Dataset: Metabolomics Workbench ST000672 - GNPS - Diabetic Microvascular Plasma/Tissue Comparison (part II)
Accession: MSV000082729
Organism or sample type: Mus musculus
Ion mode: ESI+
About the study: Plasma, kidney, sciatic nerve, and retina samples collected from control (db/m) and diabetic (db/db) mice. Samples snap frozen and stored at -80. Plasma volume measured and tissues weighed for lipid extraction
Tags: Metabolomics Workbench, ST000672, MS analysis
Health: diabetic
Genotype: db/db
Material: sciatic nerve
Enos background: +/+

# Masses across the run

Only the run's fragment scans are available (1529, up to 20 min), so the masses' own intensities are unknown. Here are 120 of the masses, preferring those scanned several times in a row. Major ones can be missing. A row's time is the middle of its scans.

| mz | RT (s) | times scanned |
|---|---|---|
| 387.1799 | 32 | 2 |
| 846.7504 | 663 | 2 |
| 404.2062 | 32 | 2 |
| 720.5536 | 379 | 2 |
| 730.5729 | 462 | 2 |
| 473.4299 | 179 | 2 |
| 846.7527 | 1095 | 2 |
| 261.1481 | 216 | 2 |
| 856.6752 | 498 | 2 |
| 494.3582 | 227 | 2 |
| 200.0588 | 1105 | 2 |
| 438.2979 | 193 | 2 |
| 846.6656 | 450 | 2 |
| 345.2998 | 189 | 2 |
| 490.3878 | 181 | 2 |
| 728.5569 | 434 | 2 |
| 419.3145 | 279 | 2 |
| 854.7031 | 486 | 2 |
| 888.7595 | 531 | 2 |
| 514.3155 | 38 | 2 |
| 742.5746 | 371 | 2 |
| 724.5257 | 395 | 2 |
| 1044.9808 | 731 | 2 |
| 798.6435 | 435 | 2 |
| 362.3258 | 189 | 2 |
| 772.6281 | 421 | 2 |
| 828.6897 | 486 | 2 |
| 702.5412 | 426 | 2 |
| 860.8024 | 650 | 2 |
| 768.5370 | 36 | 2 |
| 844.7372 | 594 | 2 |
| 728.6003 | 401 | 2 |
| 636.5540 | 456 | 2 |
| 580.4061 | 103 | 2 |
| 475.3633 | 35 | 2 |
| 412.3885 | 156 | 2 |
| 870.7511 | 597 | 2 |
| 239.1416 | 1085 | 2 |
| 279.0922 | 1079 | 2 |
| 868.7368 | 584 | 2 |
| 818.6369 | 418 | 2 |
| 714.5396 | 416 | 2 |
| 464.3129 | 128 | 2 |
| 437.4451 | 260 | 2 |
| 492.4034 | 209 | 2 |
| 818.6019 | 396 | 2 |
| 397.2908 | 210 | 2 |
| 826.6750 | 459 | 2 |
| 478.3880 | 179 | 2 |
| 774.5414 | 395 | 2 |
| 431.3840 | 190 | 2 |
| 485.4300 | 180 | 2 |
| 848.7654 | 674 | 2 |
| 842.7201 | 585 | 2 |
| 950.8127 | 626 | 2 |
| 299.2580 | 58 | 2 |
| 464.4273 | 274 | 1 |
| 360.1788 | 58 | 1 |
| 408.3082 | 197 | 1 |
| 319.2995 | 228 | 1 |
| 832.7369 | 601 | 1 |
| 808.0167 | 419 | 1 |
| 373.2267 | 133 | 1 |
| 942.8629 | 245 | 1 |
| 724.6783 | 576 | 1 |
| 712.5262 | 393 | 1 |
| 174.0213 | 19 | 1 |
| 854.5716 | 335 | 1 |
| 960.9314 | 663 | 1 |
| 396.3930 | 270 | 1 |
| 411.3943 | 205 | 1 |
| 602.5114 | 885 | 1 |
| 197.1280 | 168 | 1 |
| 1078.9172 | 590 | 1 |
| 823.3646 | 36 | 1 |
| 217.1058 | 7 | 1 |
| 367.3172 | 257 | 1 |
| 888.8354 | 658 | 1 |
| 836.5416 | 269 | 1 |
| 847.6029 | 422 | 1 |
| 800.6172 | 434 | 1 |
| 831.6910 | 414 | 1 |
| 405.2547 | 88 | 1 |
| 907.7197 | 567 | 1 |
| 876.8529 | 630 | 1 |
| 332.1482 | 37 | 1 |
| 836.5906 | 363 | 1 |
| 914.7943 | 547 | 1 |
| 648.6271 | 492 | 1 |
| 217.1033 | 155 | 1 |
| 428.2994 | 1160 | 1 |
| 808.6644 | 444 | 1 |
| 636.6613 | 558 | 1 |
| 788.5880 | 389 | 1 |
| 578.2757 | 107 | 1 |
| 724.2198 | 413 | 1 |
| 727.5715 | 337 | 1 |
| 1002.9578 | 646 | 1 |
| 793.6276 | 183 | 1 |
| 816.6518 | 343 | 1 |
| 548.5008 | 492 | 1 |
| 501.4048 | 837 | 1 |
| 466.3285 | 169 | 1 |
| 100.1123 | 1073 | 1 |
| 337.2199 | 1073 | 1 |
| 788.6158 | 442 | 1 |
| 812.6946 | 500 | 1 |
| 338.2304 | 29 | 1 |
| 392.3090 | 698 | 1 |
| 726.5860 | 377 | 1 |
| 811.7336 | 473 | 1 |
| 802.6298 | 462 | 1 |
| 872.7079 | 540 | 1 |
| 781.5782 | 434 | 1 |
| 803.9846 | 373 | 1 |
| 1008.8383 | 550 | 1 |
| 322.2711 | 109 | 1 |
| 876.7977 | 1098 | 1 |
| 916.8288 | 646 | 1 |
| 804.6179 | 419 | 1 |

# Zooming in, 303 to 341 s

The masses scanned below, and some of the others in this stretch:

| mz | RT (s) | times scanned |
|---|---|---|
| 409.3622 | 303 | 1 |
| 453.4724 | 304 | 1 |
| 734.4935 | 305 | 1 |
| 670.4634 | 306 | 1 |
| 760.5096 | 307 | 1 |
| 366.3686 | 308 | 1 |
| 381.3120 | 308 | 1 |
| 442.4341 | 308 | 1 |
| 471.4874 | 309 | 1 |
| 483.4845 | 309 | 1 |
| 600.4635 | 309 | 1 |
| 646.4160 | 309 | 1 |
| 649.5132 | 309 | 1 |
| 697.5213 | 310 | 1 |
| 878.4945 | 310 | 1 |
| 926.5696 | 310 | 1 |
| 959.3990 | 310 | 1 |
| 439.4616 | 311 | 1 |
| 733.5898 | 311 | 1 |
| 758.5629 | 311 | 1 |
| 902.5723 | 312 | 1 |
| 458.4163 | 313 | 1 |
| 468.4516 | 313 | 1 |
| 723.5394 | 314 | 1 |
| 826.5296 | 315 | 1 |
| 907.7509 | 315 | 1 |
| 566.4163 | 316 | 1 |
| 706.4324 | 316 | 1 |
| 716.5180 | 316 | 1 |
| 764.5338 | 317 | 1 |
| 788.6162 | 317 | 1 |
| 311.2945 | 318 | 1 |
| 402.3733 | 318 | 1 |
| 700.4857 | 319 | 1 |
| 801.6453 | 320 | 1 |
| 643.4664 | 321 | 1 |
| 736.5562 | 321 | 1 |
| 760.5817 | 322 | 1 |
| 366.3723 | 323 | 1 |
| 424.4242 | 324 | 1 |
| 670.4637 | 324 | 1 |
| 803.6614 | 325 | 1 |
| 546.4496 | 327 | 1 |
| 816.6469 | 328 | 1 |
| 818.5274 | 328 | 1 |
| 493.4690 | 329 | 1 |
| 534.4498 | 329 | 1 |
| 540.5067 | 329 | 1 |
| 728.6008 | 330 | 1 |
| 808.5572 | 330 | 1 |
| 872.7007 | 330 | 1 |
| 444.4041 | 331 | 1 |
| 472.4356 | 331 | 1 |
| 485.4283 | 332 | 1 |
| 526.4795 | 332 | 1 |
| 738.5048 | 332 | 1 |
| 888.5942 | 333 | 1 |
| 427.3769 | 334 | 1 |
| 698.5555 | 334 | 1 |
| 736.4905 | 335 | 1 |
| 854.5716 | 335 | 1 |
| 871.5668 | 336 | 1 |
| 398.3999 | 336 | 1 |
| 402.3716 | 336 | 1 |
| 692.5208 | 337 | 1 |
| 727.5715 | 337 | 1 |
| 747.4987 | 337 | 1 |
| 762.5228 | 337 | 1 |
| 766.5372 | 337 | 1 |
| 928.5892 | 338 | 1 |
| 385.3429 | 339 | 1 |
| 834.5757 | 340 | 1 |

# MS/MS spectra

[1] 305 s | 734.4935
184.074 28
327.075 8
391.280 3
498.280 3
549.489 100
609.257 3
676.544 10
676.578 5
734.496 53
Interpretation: Fragments are those of a phosphatidylserine. Mass fits PS 32:1, C38H72NO10P, as [M+H]+.
Peak assignments: 734.496 C38H73NO10P+ precursor; 549.489 C35H65O4+

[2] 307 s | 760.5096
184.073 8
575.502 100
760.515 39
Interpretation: Best ion formula, uncertain: C40H75NO10P+. Likely class: Glycerophospholipids.
Peak assignments: 760.515 C40H75NO10P+ precursor; 575.502 C37H67O4+; 184.073 C5H15NO4P+

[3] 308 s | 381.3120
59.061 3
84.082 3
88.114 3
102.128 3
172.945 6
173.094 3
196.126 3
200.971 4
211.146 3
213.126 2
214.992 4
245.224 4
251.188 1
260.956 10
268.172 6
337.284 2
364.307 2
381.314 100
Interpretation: Small ions: 102.128 C6H16N+, 59.061 C2H7N2+.

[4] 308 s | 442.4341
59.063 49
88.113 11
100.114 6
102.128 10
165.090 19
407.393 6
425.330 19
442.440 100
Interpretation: Small ions: 102.128 C6H16N+, 88.113 C5H14N+.

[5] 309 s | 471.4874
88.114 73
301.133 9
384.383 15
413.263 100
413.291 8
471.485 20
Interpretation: Best ion formula, uncertain: C29H63N2O2+. Another ion of the same compound would help confirm this. Some main peaks are unassigned, so the spectrum may be mixed.

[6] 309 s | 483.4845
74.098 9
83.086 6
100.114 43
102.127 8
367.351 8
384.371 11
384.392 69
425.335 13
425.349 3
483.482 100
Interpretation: Small ions: 102.127 C6H16N+, 83.086 C6H11+.

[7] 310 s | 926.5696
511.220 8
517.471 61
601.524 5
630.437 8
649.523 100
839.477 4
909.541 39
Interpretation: Best ion formula, uncertain: C49H85NO13P+. Likely class: Glycerophospholipids. A better scan would help confirm this.
Peak assignments: 839.477 C44H72O13P+

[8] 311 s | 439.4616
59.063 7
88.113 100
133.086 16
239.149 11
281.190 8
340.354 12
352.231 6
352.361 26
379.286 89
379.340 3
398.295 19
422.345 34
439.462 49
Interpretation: The ion is C28H59N2O+. A better scan would help confirm this.

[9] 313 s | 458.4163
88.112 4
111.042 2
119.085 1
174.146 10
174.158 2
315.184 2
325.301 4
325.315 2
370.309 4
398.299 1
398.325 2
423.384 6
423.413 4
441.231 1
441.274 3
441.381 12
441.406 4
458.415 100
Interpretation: Small ions: 119.085 C9H11+, 88.112 C5H14N+.

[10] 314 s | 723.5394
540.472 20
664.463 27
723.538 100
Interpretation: The ion is C39H77N2NaO6P+. A better scan would help confirm this.

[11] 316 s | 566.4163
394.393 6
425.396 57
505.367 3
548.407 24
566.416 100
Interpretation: [M+H]+ of LPE 24:0, C29H60NO7P (rule-based lipid annotation).
Peak assignments: 566.416 C29H61NO7P+ precursor; 548.407 C29H59NO6P+; 505.367 C27H54O6P+

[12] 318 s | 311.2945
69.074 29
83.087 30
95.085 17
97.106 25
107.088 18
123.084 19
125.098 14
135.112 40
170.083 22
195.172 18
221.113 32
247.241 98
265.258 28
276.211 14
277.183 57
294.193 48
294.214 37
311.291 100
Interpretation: Small ions: 95.085 C7H11+.

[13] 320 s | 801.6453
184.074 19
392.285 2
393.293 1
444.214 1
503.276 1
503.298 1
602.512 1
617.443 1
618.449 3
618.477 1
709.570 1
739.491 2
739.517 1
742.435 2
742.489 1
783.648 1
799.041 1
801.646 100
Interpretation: Likely formula C45H89N2O7P ([M+H]+, ion C45H90N2O7P+).
Peak assignments: 801.646 C45H90N2O7P+ precursor; 618.449 C33H65NO7P+; 184.074 C5H15NO4P+

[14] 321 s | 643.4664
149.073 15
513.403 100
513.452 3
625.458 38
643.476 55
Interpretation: Candidate ion formulas, none certain: C34H69NaO7P+ 0.12. Precursor loses H2O to 625.458.

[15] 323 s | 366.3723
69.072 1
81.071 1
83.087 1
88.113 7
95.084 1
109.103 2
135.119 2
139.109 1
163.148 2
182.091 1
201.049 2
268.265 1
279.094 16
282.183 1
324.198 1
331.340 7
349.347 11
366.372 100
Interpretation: Precursor loses NH3 to 349.347. Small ions: 163.148 C12H19+, 88.113 C5H14N+, 81.071 C6H9+.

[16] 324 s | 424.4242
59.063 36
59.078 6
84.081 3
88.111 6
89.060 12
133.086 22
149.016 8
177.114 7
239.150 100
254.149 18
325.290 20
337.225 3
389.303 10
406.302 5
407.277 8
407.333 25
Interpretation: Small ions: 89.060 C4H9O2+, 88.111 C5H14N+.

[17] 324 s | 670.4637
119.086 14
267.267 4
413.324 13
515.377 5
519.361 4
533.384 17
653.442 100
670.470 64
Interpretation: Likely formula C40H60O7 ([M+NH4]+, ion C40H64NO7+).
Peak assignments: 670.470 C40H64NO7+ precursor; 653.442 C40H61O7+; 533.384 C32H53O6+; 515.377 C32H51O5+; 413.324 C24H45O5+; 119.086 C9H11+

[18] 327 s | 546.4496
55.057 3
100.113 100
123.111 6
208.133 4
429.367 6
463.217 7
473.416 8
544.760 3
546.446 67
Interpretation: Candidate ion formulas, none certain: C34H60NO4+ 0.53. Small ions: 100.113 C6H14N+.

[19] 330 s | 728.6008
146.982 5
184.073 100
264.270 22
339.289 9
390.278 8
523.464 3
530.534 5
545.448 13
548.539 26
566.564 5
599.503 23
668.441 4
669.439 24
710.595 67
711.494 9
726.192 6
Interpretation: Precursor loses H2O to 710.595, C6H12O6 to 548.539.

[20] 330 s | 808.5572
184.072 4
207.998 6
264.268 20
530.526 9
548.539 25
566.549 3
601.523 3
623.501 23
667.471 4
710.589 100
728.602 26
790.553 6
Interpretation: The ion is C42H82NO11S+.

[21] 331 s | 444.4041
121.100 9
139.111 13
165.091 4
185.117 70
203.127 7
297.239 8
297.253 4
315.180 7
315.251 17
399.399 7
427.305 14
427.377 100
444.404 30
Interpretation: Likely formula C26H50O4 ([M+NH4]+, ion C26H54NO4+). Likely class: Fatty Acyls. A better scan would help confirm this.
Peak assignments: 444.404 C26H54NO4+ precursor; 427.377 C26H51O4+; 203.127 C10H19O4+; 185.117 C10H17O3+; 139.111 C9H15O+
Chance of each structure for C26H50O4 [M+NH4]+: Dioctyl sebacate, CCCCCCCCOC(=O)CCCCCCCCC(=O)OCCCCCCCC (29%); bis(6-methylheptyl) decanedioate, CC(C)CCCCCOC(=O)CCCCCCCCC(=O)OCCCCCC(C)C (6%); something else (65%)

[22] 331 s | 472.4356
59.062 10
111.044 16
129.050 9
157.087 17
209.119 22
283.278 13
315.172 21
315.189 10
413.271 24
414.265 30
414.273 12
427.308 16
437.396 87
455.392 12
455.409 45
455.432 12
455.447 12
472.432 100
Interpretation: Small ions: 157.087 C8H13O3+.

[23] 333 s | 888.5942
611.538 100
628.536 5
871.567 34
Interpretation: Likely formula C47H83O12P ([M+NH4]+, ion C47H87NO12P+). Likely class: Glycerophospholipids.
Peak assignments: 871.567 C47H84O12P+; 611.538 C41H71O3+

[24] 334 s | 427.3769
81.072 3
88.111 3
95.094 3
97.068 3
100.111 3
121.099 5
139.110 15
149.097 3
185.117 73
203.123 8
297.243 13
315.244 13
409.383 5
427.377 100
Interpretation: Elutes with scan 21, and together they fit one molecule, C26H50O4, as [M+NH4]+ there and [M+H]+ here. So this ion is probably C26H51O4+.
Peak assignments: 427.377 C26H51O4+ precursor; 297.243 C18H33O3+; 185.117 C10H17O3+; 149.097 C10H13O+

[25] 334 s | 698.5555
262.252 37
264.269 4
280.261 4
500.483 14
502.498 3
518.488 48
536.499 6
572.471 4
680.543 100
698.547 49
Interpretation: The ion is C40H76NO8+.

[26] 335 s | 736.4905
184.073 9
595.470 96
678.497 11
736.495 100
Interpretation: The ion is C41H71NO8P+.

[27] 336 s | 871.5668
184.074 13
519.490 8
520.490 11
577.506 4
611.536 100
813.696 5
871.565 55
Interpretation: Appears at about the same time as scan 23, and together they fit one molecule, C47H83O12P, as [M+NH4]+ there and [M+H]+ here. That would make the ion C47H84O12P+.
Peak assignments: 871.565 C47H84O12P+ precursor; 577.506 C33H69O7+; 519.490 C31H68O3P+

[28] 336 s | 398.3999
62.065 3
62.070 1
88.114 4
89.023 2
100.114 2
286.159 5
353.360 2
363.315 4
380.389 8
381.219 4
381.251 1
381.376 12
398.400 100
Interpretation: Best ion formula, uncertain: C25H52NO2+. A better scan would help confirm this.

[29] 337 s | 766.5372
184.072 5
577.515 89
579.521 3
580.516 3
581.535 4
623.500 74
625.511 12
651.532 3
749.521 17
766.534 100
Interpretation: Best ion formula, uncertain: C43H77NO8P+.

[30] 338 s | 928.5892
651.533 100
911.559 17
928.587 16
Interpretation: A weak lead: PI 40:6, C49H83O13P, [M+NH4]+.

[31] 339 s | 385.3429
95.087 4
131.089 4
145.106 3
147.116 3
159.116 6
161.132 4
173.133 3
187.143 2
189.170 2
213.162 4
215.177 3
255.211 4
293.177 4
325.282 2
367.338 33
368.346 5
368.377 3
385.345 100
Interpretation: The ion is C27H45O+. Likely class: Steroids and steroid derivatives. A better scan would help confirm this.
Peak assignments: 385.345 C27H45O+ precursor; 368.346 C27H44+•; 367.338 C27H43+; 255.211 C19H27+; 173.133 C13H17+; 95.087 C7H11+
Chance of each structure: Vitamin D3, C=C1CCC(O)CC1=CC=C1CCCC2(C)C1CCC2C(C)CCCC(C)C as [M+H]+ (12%); 7alpha-Hydroxycholesterol, CC(C)CCCC(C)C1CCC2C3C(O)C=C4CC(O)CCC4(C)C3CCC12C as [M+H-H2O]+ (4%); something else (84%)

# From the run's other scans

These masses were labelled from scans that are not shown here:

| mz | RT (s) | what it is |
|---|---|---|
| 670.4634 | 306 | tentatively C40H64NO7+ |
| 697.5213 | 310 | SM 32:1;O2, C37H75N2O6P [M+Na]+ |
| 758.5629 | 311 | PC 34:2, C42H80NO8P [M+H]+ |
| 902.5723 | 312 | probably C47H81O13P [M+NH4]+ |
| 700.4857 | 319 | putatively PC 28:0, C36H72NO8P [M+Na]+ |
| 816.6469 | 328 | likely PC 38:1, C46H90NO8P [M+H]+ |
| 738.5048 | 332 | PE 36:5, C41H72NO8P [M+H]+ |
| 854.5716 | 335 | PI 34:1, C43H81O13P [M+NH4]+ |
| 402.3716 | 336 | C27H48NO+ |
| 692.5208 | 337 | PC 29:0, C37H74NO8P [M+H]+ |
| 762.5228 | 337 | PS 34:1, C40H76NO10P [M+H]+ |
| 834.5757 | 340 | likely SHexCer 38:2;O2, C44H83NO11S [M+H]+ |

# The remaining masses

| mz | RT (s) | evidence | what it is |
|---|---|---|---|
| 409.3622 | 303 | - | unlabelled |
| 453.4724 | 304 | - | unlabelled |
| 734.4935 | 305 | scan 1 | PS 32:1, C38H72NO10P [M+H]+ |
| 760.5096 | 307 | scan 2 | tentatively C40H75NO10P+ |
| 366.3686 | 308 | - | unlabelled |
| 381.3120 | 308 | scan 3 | unlabelled |
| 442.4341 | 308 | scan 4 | unlabelled |
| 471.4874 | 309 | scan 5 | tentatively C29H63N2O2+ (the spectrum may be mixed) |
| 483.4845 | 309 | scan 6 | unlabelled |
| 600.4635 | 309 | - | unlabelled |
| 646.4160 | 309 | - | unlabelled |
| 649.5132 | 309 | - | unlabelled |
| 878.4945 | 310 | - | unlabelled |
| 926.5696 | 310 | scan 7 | tentatively C49H85NO13P+ |
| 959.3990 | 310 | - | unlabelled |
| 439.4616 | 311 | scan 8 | probably C28H59N2O+ |
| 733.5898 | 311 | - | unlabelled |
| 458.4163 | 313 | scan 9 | unlabelled |
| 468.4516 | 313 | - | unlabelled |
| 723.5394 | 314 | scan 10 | probably C39H77N2NaO6P+ |
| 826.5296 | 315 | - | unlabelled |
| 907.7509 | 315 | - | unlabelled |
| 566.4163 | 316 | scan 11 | LPE 24:0, C29H60NO7P [M+H]+ |
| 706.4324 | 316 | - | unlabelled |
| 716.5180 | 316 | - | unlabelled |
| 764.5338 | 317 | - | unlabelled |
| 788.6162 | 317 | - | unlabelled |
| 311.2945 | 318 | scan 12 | unlabelled |
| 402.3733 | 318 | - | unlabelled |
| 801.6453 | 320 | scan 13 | probably C45H89N2O7P [M+H]+ |
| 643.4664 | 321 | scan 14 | unlabelled |
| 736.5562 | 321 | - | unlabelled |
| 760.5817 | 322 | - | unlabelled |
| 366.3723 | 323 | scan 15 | unlabelled |
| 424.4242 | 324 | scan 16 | unlabelled |
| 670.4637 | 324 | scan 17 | probably C40H60O7 [M+NH4]+ |
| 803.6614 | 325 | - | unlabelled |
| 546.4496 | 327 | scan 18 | unlabelled |
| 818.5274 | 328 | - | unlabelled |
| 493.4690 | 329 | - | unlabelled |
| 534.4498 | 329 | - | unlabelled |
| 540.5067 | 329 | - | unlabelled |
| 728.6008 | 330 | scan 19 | unlabelled |
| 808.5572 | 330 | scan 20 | probably C42H82NO11S+ |
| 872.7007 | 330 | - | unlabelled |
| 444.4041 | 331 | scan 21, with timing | probably [M+NH4]+ of the molecule that gives 427.3769 (C26H50O4) |
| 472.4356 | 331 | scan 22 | unlabelled |
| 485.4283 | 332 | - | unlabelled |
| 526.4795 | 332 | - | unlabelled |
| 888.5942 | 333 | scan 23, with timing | probably [M+NH4]+ of the molecule that gives 871.5668 (C47H83O12P) |
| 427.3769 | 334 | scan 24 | probably C26H50O4 [M+H]+ |
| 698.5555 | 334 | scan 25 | probably C40H76NO8+ |
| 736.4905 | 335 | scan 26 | probably C41H71NO8P+ |
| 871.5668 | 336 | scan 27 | probably C47H83O12P [M+H]+ |
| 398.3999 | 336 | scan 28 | tentatively C25H52NO2+ |
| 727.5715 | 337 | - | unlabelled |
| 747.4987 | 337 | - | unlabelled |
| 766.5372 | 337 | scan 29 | tentatively C43H77NO8P+ |
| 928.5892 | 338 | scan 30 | tentatively PI 40:6, C49H83O13P [M+NH4]+ |
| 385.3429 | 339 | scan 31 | probably C27H45O+ |

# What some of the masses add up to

- At 334 s, 2 masses probably come from one molecule, C26H50O4: 427.3769 [M+H]+ and 444.4041 [M+NH4]+.
- At 336 s, 2 masses probably come from one molecule, C47H83O12P: 871.5668 [M+H]+ and 888.5942 [M+NH4]+.